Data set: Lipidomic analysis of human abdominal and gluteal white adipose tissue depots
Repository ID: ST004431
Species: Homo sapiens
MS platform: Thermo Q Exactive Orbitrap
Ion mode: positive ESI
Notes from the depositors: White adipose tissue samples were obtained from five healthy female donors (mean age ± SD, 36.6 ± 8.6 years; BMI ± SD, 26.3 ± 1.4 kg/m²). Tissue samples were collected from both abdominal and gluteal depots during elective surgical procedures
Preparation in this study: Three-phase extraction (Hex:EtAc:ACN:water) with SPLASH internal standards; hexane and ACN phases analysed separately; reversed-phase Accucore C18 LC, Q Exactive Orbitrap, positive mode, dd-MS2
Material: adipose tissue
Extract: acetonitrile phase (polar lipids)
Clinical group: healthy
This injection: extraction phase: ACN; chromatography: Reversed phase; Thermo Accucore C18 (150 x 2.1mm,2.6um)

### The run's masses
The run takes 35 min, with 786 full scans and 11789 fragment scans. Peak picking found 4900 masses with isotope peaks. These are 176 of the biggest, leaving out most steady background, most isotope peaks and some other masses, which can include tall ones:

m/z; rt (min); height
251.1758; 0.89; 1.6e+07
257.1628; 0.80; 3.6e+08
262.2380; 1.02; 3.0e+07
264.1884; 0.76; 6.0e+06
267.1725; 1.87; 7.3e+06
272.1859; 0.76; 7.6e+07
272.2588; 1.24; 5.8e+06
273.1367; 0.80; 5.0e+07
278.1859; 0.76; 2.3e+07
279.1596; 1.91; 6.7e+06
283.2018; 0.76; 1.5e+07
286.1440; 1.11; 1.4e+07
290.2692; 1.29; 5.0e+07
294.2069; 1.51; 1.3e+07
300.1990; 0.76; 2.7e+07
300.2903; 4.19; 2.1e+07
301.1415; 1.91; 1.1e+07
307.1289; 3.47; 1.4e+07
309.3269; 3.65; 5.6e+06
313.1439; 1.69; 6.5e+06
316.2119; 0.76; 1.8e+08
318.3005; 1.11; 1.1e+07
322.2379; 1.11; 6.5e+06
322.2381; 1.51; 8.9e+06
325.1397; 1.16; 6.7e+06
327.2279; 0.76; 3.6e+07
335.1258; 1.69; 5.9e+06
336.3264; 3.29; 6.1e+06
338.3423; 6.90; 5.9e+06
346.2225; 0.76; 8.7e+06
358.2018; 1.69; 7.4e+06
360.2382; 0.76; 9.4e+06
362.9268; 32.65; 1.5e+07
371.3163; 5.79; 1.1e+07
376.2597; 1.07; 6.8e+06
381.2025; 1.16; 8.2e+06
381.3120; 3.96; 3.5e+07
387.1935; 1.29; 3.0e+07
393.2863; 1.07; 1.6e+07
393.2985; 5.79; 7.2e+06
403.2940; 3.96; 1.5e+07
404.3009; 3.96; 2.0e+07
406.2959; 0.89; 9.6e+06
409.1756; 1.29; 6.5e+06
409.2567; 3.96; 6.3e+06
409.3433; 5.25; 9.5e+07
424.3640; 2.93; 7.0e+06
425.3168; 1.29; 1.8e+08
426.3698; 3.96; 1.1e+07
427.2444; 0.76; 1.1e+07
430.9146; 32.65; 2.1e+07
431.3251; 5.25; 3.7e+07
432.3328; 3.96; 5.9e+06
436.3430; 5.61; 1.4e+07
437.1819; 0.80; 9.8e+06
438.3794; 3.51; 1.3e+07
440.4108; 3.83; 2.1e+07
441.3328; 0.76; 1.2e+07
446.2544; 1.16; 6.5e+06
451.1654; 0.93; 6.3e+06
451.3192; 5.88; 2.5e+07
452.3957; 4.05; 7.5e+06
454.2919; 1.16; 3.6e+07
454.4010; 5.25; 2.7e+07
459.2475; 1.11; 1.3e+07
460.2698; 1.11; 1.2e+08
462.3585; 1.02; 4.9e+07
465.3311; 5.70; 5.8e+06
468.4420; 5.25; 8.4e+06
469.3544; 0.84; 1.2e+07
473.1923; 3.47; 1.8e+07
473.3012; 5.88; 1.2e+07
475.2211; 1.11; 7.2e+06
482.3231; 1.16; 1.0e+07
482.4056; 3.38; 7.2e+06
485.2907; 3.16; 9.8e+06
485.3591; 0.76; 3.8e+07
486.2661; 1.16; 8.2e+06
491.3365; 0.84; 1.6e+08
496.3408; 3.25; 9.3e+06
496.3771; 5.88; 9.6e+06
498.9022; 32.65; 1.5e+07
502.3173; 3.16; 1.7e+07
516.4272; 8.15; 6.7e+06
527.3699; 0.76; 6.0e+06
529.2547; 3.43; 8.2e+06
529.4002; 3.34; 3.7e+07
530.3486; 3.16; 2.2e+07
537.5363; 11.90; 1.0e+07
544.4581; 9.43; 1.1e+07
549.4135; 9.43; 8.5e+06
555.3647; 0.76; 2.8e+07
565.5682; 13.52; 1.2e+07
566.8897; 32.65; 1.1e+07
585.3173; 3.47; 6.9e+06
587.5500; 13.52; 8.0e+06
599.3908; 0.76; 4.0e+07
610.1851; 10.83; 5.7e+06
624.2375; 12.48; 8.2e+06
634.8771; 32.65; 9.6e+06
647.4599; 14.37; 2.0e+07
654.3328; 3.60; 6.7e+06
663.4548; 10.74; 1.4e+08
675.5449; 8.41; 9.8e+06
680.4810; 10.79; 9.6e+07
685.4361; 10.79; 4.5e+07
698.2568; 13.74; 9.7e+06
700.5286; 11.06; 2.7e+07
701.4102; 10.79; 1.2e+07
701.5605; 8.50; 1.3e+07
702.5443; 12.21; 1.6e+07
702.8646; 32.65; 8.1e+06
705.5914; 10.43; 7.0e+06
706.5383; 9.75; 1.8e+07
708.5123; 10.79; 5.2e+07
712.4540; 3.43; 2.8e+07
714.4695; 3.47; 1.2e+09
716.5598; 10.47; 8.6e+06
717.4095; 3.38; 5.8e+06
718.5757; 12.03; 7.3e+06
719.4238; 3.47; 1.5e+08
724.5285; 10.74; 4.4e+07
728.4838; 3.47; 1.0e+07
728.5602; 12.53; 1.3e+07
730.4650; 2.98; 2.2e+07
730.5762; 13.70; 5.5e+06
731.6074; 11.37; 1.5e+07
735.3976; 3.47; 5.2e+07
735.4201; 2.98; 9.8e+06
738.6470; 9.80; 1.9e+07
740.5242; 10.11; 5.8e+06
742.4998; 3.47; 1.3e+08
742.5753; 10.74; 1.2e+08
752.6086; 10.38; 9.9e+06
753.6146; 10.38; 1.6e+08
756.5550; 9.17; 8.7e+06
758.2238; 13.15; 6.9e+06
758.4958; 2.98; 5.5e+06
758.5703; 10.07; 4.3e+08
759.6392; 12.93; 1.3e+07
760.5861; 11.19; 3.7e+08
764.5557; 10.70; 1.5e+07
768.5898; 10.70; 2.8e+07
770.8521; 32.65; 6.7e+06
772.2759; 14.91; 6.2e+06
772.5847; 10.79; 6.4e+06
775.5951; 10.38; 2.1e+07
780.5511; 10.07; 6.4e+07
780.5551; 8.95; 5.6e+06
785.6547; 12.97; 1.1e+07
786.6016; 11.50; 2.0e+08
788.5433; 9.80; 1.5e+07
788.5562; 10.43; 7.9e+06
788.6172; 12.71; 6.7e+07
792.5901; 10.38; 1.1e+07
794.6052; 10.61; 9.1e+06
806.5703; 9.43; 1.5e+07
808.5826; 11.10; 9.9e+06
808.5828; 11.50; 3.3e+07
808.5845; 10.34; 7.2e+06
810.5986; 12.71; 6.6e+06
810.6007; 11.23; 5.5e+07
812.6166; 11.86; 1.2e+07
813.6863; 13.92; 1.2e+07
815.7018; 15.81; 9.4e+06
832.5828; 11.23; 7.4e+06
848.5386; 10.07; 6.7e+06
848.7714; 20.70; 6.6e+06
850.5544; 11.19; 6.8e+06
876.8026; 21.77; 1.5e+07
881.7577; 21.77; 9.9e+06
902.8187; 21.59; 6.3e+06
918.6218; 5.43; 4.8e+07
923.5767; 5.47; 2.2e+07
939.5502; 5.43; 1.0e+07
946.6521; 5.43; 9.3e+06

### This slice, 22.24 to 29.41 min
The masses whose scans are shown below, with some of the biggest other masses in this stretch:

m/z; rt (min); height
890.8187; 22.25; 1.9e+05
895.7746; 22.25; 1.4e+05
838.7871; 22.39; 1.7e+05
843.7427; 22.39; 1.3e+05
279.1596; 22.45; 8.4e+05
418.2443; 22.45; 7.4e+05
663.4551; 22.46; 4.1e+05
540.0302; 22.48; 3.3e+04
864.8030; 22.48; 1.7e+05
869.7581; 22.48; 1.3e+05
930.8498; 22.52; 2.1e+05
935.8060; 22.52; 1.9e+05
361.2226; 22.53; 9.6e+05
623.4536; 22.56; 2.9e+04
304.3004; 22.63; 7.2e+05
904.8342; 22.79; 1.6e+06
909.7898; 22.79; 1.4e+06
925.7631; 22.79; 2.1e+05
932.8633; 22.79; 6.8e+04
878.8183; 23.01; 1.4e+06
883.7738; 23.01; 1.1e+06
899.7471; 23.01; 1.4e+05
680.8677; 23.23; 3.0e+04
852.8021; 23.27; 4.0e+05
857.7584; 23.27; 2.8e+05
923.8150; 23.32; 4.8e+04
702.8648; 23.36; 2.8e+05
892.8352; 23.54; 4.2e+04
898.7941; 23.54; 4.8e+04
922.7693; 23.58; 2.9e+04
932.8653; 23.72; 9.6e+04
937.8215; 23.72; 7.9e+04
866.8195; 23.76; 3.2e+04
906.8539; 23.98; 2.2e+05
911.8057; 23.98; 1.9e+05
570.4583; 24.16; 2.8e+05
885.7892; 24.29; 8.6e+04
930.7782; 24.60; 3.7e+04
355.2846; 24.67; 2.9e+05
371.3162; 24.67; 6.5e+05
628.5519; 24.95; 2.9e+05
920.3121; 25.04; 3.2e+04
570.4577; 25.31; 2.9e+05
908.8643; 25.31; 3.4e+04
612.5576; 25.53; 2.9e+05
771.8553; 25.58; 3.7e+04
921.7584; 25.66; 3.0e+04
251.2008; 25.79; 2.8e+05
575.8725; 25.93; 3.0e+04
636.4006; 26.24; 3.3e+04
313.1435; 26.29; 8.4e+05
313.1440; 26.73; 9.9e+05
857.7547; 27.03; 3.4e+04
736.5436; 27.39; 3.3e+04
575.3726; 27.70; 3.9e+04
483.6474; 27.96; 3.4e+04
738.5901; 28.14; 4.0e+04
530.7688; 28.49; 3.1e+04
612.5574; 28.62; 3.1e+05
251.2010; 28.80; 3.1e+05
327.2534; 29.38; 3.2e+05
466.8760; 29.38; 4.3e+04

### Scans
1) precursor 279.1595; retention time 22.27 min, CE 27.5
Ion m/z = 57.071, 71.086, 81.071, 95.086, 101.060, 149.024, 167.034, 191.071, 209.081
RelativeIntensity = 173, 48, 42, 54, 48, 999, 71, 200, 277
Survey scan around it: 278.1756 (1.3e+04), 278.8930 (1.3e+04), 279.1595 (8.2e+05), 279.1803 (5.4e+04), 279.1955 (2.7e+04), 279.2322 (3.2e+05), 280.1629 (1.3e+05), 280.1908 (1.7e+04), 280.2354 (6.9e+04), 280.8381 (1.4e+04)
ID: Likely formula C16H22O4 ([M+H]+, ion C16H23O4+). (p = 0.97).
Peak assignments:
- m/z 57.071 C4H9+
- m/z 71.086 C5H11+
- m/z 81.071 C6H9+ (C10H14O4 lost)
- m/z 95.086 C7H11+ (C9H12O4 lost)
- m/z 101.060 C5H9O2+ (C11H14O2 lost)
- m/z 149.024 C8H5O3+ (C8H18O lost)
- m/z 167.034 C8H7O4+ (C8H16 lost)
- m/z 191.071 C11H11O3+ (C5H12O lost)
- m/z 209.081 C11H13O4+ (C5H10 lost)
Ranked candidates for C16H22O4 [M+H]+:
- 2-O-pentan-2-yl 1-O-propyl benzene-1,2-dicarboxylate, CCCOC(=O)c1ccccc1C(=O)OC(C)CCC (0.06)
- Dibutyl phthalate, CCCCOC(=O)c1ccccc1C(=O)OCCCC (0.04)
- Diisobutyl phthalate, CC(C)COC(=O)c1ccccc1C(=O)OCC(C)C (0.03)
- other (0.87)

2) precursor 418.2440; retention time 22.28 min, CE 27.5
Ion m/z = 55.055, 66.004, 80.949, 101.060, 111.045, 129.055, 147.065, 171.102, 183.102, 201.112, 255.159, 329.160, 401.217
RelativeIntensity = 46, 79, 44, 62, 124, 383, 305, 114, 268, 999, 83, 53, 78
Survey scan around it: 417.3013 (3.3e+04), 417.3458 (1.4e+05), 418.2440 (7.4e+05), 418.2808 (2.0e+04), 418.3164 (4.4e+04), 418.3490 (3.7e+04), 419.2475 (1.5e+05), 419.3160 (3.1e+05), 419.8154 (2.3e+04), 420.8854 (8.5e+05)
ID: The ion is C20H36NO8+. (p = 1.00).
Peak assignments:
- m/z 55.055 C4H7+
- m/z 101.060 C5H9O2+
- m/z 111.045 C6H7O2+
- m/z 129.055 C6H9O3+
- m/z 147.065 C6H11O4+
- m/z 171.102 C9H15O3+
- m/z 183.102 C10H15O3+
- m/z 201.112 C10H17O4+
- m/z 255.159 C14H23O4+ (C6H13NO4 lost)

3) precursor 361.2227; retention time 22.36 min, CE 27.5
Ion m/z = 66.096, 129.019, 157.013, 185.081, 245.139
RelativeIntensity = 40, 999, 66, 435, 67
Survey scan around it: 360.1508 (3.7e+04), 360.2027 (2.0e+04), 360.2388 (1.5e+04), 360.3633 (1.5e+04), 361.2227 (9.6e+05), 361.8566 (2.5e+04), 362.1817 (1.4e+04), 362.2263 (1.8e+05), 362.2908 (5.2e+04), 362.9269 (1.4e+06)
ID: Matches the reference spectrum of Tributyl citrate. Formula C18H32O7, ion [M+H]+, structure CCCCOC(=O)CC(O)(CC(=O)OCCCC)C(=O)OCCCC. A positional isomer or stereoisomer could give the same spectrum.
Peak assignments:
- m/z 129.019 C5H5O4+
- m/z 157.013 C6H5O5+
- m/z 185.081 C9H13O4+ (C9H20O3 lost)

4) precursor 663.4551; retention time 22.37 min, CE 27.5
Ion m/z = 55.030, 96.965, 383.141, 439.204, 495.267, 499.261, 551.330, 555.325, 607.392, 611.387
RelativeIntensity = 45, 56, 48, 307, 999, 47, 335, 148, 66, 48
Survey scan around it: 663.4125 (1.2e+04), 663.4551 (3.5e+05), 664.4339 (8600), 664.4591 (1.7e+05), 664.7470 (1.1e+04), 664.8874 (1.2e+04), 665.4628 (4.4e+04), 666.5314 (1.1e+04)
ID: Tris(2,4-di-tert-butylphenyl)phosphate, C42H63O4P, [M+H]+, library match (level 2). SMILES c1cc(OP(=O)(Oc2ccc(C(C)(C)C)cc2C(C)(C)C)Oc2ccc(C(C)(C)C)cc2C(C)(C)C)c(C(C)(C)C)cc1C(C)(C)C A positional isomer or stereoisomer could give the same spectrum.
Peak assignments:
- m/z 439.204 C26H32O4P+
- m/z 495.267 C30H40O4P+ (C12H24 lost)
- m/z 551.330 C34H48O4P+ (C8H16 lost)
- m/z 607.392 C38H56O4P+ (C4H8 lost)

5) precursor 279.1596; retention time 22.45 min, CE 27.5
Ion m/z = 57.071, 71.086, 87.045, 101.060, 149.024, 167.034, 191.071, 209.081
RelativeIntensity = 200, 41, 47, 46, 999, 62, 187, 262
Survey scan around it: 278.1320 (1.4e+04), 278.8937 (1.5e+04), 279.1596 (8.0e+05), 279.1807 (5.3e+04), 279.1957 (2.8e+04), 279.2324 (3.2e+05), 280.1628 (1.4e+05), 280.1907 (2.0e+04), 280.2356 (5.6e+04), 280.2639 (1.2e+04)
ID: Likely formula C16H22O4 ([M+H]+, ion C16H23O4+). (p = 0.97). Likely class: Benzene and substituted derivatives.
Peak assignments:
- m/z 57.071 C4H9+
- m/z 71.086 C5H11+
- m/z 87.045 C4H7O2+ (C12H16O2 lost)
- m/z 101.060 C5H9O2+ (C11H14O2 lost)
- m/z 149.024 C8H5O3+ (C8H18O lost)
- m/z 167.034 C8H7O4+ (C8H16 lost)
- m/z 191.071 C11H11O3+ (C5H12O lost)
- m/z 209.081 C11H13O4+ (C5H10 lost)
Ranked candidates for C16H22O4 [M+H]+:
- 2-O-pentan-2-yl 1-O-propyl benzene-1,2-dicarboxylate, CCCOC(=O)c1ccccc1C(=O)OC(C)CCC (0.06)
- Dibutyl phthalate, CCCCOC(=O)c1ccccc1C(=O)OCCCC (0.04)
- Diisobutyl phthalate, CC(C)COC(=O)c1ccccc1C(=O)OCC(C)C (0.03)
- other (0.87)

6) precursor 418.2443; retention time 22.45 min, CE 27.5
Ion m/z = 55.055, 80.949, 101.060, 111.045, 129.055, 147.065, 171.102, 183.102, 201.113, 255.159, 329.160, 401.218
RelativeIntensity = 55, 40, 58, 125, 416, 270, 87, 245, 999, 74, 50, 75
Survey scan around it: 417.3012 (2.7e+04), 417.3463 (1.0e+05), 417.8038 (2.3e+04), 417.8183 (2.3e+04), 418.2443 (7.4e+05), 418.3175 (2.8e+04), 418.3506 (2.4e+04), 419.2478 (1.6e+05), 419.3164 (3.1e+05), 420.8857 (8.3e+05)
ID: The ion is C20H36NO8+. (p = 1.00).
Peak assignments:
- m/z 55.055 C4H7+
- m/z 101.060 C5H9O2+
- m/z 111.045 C6H7O2+
- m/z 129.055 C6H9O3+
- m/z 147.065 C6H11O4+
- m/z 171.102 C9H15O3+
- m/z 183.102 C10H15O3+
- m/z 201.113 C10H17O4+
- m/z 255.159 C14H23O4+ (C6H13NO4 lost)
- m/z 401.218 C20H33O8+ (NH3 lost)

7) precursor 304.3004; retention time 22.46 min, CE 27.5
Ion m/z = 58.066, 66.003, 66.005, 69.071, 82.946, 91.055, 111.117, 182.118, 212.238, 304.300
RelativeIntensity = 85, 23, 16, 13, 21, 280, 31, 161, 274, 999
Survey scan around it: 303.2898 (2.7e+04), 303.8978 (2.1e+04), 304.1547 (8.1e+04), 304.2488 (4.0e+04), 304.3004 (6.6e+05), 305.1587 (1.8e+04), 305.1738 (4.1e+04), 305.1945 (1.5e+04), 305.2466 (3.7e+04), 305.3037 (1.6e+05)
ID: Benzododecinium, CCCCCCCCCCCC[N+](C)(C)Cc1ccccc1 or a close isomer (C21H38N, [M]+). (p = 0.99). Likely class: Benzene and substituted derivatives.
Peak assignments:
- m/z 58.066 C3H8N+
- m/z 69.071 C5H9+
- m/z 91.055 C7H7+
- m/z 111.117 C8H15+ (C13H23N lost)
- m/z 212.238 C14H30N+ (C7H8 lost)
- m/z 304.300 C21H38N+ (precursor)

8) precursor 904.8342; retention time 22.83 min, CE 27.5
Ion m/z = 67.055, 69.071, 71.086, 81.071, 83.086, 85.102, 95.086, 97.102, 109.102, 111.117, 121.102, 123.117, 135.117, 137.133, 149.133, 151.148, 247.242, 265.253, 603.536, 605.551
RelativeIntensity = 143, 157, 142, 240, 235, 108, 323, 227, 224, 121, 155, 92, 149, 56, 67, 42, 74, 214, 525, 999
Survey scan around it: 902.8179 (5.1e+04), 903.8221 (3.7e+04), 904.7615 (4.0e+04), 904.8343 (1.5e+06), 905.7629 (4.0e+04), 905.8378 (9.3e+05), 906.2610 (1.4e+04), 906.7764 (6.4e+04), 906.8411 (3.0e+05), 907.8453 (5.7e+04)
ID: Lipid: TG 54:2 (C57H106O6, [M+NH4]+). Sum composition; the individual chains are not resolved.
Peak assignments:
- m/z 67.055 C5H7+
- m/z 69.071 C5H9+
- m/z 71.086 C5H11+
- m/z 81.071 C6H9+
- m/z 83.086 C6H11+
- m/z 85.102 C6H13+
- m/z 95.086 C7H11+
- m/z 97.102 C7H13+
- m/z 109.102 C8H13+
- m/z 111.117 C8H15+
- m/z 121.102 C9H13+
- m/z 123.117 C9H15+
- m/z 135.117 C10H15+
- m/z 137.133 C10H17+
- m/z 149.133 C11H17+
- m/z 151.148 C11H19+
- m/z 247.242 C18H31+
- m/z 265.253 C18H33O+
- m/z 603.536 C39H71O4+
- m/z 605.551 C39H73O4+

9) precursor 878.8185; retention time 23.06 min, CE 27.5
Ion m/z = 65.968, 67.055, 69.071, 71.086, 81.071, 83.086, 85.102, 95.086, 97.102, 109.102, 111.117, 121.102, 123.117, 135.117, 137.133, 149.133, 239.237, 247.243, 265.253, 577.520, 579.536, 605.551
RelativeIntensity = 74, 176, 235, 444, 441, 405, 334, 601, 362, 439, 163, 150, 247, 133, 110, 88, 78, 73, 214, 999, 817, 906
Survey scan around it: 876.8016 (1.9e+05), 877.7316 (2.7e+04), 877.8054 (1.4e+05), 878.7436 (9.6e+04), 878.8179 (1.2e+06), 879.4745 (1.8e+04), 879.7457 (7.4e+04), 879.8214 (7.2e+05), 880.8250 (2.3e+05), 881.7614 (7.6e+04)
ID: Level 3: TG 52:1 | C55H104O6 | [M+NH4]+.
Peak assignments:
- m/z 67.055 C5H7+
- m/z 69.071 C5H9+
- m/z 71.086 C5H11+
- m/z 81.071 C6H9+
- m/z 83.086 C6H11+
- m/z 85.102 C6H13+
- m/z 95.086 C7H11+
- m/z 97.102 C7H13+
- m/z 109.102 C8H13+
- m/z 111.117 C8H15+
- m/z 121.102 C9H13+
- m/z 123.117 C9H15+
- m/z 135.117 C10H15+
- m/z 137.133 C10H17+
- m/z 149.133 C11H17+
- m/z 239.237 C16H31O+
- m/z 247.243 C18H31+
- m/z 265.253 C18H33O+
- m/z 577.520 C37H69O4+
- m/z 579.536 C37H71O4+
- m/z 605.551 C39H73O4+

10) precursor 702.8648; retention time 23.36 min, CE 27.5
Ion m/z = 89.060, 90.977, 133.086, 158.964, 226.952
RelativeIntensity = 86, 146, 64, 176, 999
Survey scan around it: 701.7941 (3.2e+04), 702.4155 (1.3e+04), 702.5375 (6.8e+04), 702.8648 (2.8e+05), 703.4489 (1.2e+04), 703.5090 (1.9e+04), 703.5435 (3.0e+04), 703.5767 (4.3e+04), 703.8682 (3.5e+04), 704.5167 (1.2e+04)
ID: By mass alone: 133.086 C6H13O3+, 89.060 C4H9O2+.

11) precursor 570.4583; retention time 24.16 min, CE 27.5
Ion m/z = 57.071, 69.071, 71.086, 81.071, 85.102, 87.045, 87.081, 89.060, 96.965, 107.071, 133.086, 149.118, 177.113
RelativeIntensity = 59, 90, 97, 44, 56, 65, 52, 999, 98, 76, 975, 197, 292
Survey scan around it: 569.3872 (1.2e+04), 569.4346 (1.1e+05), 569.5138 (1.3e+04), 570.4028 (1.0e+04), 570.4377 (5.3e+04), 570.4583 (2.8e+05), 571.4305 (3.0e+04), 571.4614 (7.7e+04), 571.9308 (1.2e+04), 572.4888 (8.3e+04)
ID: Likely formula C29H60O9 ([M+NH4]+, ion C29H64NO9+). (p = 0.93). Likely class: Organooxygen compounds.
Peak assignments:
- m/z 57.071 C4H9+
- m/z 69.071 C5H9+
- m/z 71.086 C5H11+
- m/z 81.071 C6H9+
- m/z 85.102 C6H13+
- m/z 87.045 C4H7O2+
- m/z 87.081 C5H11O+
- m/z 89.060 C4H9O2+
- m/z 107.071 C4H11O3+
- m/z 133.086 C6H13O3+
- m/z 149.118 C7H17O3+
- m/z 177.113 C8H17O4+
Ranked candidates for C29H60O9 [M+NH4]+:
- CCCCCCCCCCCCCOCCOCCOCCOCCOCCOCCOCCOCCO (0.12)
- CCCCCCCCCCCC(C)OCCOCCOCCOCCOCCOCCOCCOCCO (0.10)
- CCCCCCCCCCOCCOCCOCCOCCOCCOCCOCCOCCOC(C)C (0.05)
- CC(C)CCCCCCCCCCOCCOCCOCCOCCOCCOCCOCCOCCO (0.03)
- other (0.70)

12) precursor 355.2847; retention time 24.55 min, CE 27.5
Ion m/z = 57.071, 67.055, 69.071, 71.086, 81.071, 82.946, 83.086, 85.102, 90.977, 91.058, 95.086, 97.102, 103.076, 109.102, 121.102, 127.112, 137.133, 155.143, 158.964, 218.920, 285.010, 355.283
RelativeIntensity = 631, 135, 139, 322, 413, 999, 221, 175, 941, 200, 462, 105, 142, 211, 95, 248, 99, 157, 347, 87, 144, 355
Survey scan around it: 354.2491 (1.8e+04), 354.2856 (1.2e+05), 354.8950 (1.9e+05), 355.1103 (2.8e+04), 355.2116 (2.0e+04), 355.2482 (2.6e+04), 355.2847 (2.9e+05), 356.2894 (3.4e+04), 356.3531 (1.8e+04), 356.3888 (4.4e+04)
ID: The ion is C21H39O4+. May be an in-source fragment. (p = 0.98) The spectrum may be mixed.
Peak assignments:
- m/z 57.071 C4H9+
- m/z 67.055 C5H7+
- m/z 69.071 C5H9+
- m/z 71.086 C5H11+
- m/z 81.071 C6H9+
- m/z 83.086 C6H11+
- m/z 85.102 C6H13+
- m/z 95.086 C7H11+
- m/z 97.102 C7H13+
- m/z 103.076 C5H11O2+
- m/z 109.102 C8H13+
- m/z 121.102 C9H13+
- m/z 127.112 C8H15O+
- m/z 137.133 C10H17+
- m/z 155.143 C10H19O+
- m/z 355.283 C21H39O4+ (precursor)

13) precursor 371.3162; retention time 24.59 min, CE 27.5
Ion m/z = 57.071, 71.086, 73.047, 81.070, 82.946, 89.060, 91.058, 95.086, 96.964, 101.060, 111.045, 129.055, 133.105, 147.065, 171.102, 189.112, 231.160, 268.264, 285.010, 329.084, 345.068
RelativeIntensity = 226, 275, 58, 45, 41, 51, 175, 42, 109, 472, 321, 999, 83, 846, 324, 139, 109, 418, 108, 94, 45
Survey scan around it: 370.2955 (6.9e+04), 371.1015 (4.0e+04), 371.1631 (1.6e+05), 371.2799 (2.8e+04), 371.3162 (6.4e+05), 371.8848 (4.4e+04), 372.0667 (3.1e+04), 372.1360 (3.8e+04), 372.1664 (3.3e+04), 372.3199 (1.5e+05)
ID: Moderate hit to Di(2-ethylhexyl) adipate, CCCCC(CC)COC(=O)CCCCC(=O)OCC(CC)CCCC; C22H42O4 as [M+H]+. The formula is firmer than the structure.
Peak assignments:
- m/z 57.071 C4H9+
- m/z 71.086 C5H11+
- m/z 101.060 C5H9O2+
- m/z 111.045 C6H7O2+
- m/z 129.055 C6H9O3+
- m/z 147.065 C6H11O4+

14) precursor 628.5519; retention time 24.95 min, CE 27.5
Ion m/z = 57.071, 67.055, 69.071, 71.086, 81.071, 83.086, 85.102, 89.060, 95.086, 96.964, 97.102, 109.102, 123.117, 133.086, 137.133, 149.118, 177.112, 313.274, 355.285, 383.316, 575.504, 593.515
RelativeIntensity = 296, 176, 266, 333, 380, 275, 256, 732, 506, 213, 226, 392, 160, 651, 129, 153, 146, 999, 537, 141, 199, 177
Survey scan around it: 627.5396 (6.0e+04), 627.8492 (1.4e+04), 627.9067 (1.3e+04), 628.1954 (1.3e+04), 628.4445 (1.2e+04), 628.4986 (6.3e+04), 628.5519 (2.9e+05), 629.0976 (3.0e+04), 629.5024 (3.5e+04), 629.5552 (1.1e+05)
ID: The ion is C37H74NO6+. (p = 0.95).
Peak assignments:
- m/z 57.071 C4H9+
- m/z 67.055 C5H7+
- m/z 69.071 C5H9+
- m/z 71.086 C5H11+
- m/z 81.071 C6H9+
- m/z 83.086 C6H11+
- m/z 85.102 C6H13+
- m/z 95.086 C7H11+
- m/z 97.102 C7H13+
- m/z 109.102 C8H13+
- m/z 123.117 C9H15+
- m/z 137.133 C10H17+
- m/z 149.118 C7H17O3+
- m/z 355.285 C21H39O4+
- m/z 383.316 C23H43O4+
- m/z 575.504 C37H67O4+ (2 H2O + NH3 lost)
- m/z 593.515 C37H69O5+ (H2O + NH3 lost)

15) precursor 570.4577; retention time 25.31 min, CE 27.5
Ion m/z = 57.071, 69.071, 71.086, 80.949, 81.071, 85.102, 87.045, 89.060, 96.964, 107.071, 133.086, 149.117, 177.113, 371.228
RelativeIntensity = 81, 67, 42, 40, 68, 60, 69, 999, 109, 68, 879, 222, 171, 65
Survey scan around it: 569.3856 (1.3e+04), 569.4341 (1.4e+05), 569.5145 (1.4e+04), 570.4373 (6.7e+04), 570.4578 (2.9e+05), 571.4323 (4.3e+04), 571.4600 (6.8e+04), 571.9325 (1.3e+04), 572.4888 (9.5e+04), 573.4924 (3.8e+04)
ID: Likely formula C29H60O9 ([M+NH4]+, ion C29H64NO9+). (p = 0.93). Likely class: Organooxygen compounds.
Peak assignments:
- m/z 57.071 C4H9+
- m/z 69.071 C5H9+
- m/z 71.086 C5H11+
- m/z 81.071 C6H9+
- m/z 85.102 C6H13+
- m/z 87.045 C4H7O2+
- m/z 89.060 C4H9O2+
- m/z 107.071 C4H11O3+
- m/z 133.086 C6H13O3+
- m/z 149.117 C7H17O3+
- m/z 177.113 C8H17O4+
Ranked candidates for C29H60O9 [M+NH4]+:
- CCCCCCCCCCCCCOCCOCCOCCOCCOCCOCCOCCOCCO (0.12)
- CCCCCCCCCCCC(C)OCCOCCOCCOCCOCCOCCOCCOCCO (0.10)
- CCCCCCCCCCOCCOCCOCCOCCOCCOCCOCCOCCOC(C)C (0.05)
- CC(C)CCCCCCCCCCOCCOCCOCCOCCOCCOCCOCCOCCO (0.03)
- other (0.70)

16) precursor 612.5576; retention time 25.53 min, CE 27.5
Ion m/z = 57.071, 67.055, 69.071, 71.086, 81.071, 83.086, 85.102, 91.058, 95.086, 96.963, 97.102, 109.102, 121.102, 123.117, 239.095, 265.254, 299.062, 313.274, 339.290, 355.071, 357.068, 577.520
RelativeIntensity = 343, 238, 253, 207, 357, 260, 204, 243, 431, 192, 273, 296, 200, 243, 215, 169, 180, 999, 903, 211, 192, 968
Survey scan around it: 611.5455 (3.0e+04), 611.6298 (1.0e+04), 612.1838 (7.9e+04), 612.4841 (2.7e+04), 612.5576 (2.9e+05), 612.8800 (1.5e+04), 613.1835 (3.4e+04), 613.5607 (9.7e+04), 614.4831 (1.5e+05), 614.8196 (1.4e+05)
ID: Best ion formula, uncertain: C37H74NO5+. (p = 0.89).
Peak assignments:
- m/z 57.071 C4H9+
- m/z 67.055 C5H7+
- m/z 69.071 C5H9+
- m/z 71.086 C5H11+
- m/z 81.071 C6H9+
- m/z 83.086 C6H11+
- m/z 85.102 C6H13+
- m/z 95.086 C7H11+
- m/z 97.102 C7H13+
- m/z 109.102 C8H13+
- m/z 121.102 C9H13+
- m/z 123.117 C9H15+
- m/z 265.254 C18H33O+
- m/z 339.290 C21H39O3+
- m/z 577.520 C37H69O4+ (H2O + NH3 lost)

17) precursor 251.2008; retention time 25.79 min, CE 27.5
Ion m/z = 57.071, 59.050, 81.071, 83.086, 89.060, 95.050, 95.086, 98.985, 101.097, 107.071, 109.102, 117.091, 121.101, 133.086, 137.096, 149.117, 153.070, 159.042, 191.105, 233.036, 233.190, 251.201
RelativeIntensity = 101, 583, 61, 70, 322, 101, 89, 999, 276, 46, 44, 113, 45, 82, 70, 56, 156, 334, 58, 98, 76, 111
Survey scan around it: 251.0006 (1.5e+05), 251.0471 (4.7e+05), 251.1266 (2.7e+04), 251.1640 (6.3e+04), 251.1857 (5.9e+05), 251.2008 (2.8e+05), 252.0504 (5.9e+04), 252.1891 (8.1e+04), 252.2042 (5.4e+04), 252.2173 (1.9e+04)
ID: Likely formula C16H26O2 ([M+H]+, ion C16H27O2+). (p = 0.84) The spectrum may be mixed.
Peak assignments:
- m/z 57.071 C4H9+ (C12H18O2 lost)
- m/z 59.050 C3H7O+ (C13H20O lost)
- m/z 81.071 C6H9+ (C10H18O2 lost)
- m/z 83.086 C6H11+ (C10H16O2 lost)
- m/z 95.050 C6H7O+ (C10H20O lost)
- m/z 95.086 C7H11+ (C9H16O2 lost)
- m/z 101.097 C6H13O+ (C10H14O lost)
- m/z 109.102 C8H13+ (C8H14O2 lost)
- m/z 117.091 C6H13O2+ (C10H14 lost)
- m/z 121.101 C9H13+ (C7H14O2 lost)
- m/z 137.096 C9H13O+ (C7H14O lost)
- m/z 233.190 C16H25O+ (H2O lost)
- m/z 251.201 C16H27O2+ (precursor)
Ranked candidates for C16H26O2 [M+H]+:
- Sclareolide, CC1(C)CCCC2(C)C1CCC1(C)OC(=O)CC12 (0.28)
- 9,11,13-tetradecatrienyl acetate, C=CC=CC=CCCCCCCCCOC(C)=O (0.07)
- other (0.65)

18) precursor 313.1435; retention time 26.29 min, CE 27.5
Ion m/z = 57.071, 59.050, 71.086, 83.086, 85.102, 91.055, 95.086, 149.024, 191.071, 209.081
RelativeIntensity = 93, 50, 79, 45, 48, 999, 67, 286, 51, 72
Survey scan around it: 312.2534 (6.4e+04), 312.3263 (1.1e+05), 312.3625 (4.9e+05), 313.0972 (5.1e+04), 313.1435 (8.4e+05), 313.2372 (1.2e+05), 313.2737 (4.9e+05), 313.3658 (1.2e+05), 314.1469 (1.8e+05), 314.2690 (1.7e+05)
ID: Benzyl butyl phthalate, CCCCOC(=O)c1ccccc1C(=O)OCc1ccccc1 or a close isomer (C19H20O4, [M+H]+). (p = 0.90).
Peak assignments:
- m/z 57.071 C4H9+
- m/z 59.050 C3H7O+
- m/z 71.086 C5H11+
- m/z 83.086 C6H11+
- m/z 85.102 C6H13+
- m/z 91.055 C7H7+
- m/z 95.086 C7H11+
- m/z 149.024 C8H5O3+ (C11H16O lost)
- m/z 191.071 C11H11O3+ (C8H10O lost)
- m/z 209.081 C11H13O4+ (C8H8 lost)

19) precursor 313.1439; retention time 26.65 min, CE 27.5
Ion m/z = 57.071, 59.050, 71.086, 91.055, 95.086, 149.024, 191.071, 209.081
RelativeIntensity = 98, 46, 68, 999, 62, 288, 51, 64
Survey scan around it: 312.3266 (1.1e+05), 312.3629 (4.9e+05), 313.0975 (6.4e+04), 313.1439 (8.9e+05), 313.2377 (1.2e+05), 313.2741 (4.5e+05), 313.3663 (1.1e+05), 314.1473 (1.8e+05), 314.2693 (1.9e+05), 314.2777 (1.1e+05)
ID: Benzyl butyl phthalate, CCCCOC(=O)c1ccccc1C(=O)OCc1ccccc1 or a close isomer (C19H20O4, [M+H]+). (p = 0.90).
Peak assignments:
- m/z 57.071 C4H9+
- m/z 59.050 C3H7O+
- m/z 71.086 C5H11+
- m/z 91.055 C7H7+
- m/z 95.086 C7H11+
- m/z 149.024 C8H5O3+ (C11H16O lost)
- m/z 191.071 C11H11O3+ (C8H10O lost)
- m/z 209.081 C11H13O4+ (C8H8 lost)

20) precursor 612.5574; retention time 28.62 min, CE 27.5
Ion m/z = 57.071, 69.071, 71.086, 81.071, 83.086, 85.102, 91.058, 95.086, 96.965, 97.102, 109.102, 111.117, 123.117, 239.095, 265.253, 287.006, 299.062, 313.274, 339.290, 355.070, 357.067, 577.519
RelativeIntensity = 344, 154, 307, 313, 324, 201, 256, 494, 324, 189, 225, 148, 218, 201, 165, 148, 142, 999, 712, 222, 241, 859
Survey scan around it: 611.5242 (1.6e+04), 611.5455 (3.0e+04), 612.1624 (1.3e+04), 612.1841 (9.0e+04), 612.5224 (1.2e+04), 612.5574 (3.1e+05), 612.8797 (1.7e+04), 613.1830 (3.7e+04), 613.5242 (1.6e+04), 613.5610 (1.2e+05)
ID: The ion is C37H74NO5+.

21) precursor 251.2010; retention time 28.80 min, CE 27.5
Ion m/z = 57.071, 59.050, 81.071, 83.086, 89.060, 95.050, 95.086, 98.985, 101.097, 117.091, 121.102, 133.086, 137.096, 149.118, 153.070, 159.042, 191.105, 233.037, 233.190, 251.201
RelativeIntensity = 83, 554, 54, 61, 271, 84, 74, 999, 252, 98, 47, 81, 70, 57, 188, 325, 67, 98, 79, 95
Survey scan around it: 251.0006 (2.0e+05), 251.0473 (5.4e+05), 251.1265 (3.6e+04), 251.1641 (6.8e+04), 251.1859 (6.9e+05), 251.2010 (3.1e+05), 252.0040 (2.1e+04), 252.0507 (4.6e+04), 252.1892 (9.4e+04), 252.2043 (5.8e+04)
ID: Likely formula C16H26O2 ([M+H]+, ion C16H27O2+). The spectrum may be mixed.

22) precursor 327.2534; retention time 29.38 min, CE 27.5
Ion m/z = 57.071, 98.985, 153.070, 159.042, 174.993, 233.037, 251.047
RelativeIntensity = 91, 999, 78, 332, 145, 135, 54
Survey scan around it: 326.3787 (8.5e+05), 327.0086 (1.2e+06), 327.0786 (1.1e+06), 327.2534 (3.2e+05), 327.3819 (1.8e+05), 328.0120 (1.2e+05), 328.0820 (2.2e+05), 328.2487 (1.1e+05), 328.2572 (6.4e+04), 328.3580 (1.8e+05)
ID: The ion is C19H35O4+. May be an in-source fragment. Some main peaks are unassigned, so the spectrum may be mixed. The spectrum may be mixed.

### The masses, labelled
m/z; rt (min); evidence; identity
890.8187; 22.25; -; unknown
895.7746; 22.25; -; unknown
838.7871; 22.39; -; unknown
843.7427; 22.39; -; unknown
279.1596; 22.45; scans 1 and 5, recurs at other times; probably C16H22O4 [M+H]+ (perhaps background, or a peak's tail)
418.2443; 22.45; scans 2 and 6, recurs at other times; C20H36NO8+ (perhaps background, or a peak's tail)
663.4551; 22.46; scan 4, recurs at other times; putatively Tris(2,4-di-tert-butylphenyl)phosphate, C42H63O4P [M+H]+, usually a lab contaminant (perhaps background, or a peak's tail)
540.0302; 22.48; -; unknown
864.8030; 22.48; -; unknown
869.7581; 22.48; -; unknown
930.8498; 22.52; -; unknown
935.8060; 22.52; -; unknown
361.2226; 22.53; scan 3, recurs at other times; putatively Tributyl citrate, C18H32O7 [M+H]+, usually a lab contaminant (perhaps background, or a peak's tail)
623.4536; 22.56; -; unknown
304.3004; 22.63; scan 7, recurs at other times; Benzododecinium or an isomer, C21H38N [M]+, usually a lab contaminant (perhaps background, or a peak's tail)
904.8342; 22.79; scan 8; TG 54:2, C57H106O6 [M+NH4]+
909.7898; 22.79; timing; probably [M+Na]+ of the molecule that gives 904.8342 (TG 54:2)
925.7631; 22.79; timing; probably [M+K]+ of the molecule that gives 904.8342 (TG 54:2)
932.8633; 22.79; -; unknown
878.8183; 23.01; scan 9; TG 52:1, C55H104O6 [M+NH4]+
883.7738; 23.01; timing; probably [M+Na]+ of the molecule that gives 878.8183 (TG 52:1)
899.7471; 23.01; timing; probably [M+K]+ of the molecule that gives 878.8183 (TG 52:1)
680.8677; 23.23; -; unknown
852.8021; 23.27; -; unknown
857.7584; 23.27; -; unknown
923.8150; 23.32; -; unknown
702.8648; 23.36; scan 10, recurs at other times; unknown (perhaps background, or a peak's tail)
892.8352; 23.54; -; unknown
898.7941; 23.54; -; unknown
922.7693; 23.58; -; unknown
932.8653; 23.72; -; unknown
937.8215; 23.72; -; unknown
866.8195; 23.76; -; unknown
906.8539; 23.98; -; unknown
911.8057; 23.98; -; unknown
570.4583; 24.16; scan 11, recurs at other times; probably C29H60O9 [M+NH4]+ (perhaps background, or a peak's tail)
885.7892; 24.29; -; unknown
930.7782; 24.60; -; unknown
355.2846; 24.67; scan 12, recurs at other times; probably C21H39O4+ (the spectrum may be mixed) (perhaps background, or a peak's tail)
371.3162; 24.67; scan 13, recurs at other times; tentatively Di(2-ethylhexyl) adipate or an isomer, C22H42O4 [M+H]+, usually a lab contaminant (perhaps background, or a peak's tail)
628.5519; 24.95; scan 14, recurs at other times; C37H74NO6+ (perhaps background, or a peak's tail)
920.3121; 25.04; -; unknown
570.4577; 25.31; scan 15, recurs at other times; probably C29H60O9 [M+NH4]+ (perhaps background, or a peak's tail)
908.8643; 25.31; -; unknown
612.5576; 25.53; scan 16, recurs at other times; tentatively C37H74NO5+ (perhaps background, or a peak's tail)
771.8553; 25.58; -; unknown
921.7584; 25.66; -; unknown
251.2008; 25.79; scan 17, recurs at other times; probably C16H26O2 [M+H]+ (the spectrum may be mixed) (perhaps background, or a peak's tail)
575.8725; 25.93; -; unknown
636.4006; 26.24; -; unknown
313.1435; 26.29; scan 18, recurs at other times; Benzyl butyl phthalate or an isomer, C19H20O4 [M+H]+, usually a lab contaminant (perhaps background, or a peak's tail)
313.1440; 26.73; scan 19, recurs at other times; Benzyl butyl phthalate or an isomer, C19H20O4 [M+H]+, usually a lab contaminant (perhaps background, or a peak's tail)
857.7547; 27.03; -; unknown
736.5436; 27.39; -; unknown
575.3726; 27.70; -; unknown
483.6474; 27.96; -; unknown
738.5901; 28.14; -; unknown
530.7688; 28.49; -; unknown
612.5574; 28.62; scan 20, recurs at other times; probably C37H74NO5+ (perhaps background, or a peak's tail)
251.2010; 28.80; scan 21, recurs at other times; probably C16H26O2 [M+H]+ (the spectrum may be mixed) (perhaps background, or a peak's tail)
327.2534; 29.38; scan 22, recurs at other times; probably C19H35O4+ (the spectrum may be mixed) (perhaps background, or a peak's tail)
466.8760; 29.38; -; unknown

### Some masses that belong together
- At 22.79 min, 3 masses probably come from one molecule, TG 54:2 (C57H106O6): 904.8342 [M+NH4]+, 909.7898 [M+Na]+ and 925.7631 [M+K]+.
- At 23.01 min, 3 masses probably come from one molecule, TG 52:1 (C55H104O6): 878.8183 [M+NH4]+, 883.7738 [M+Na]+ and 899.7471 [M+K]+.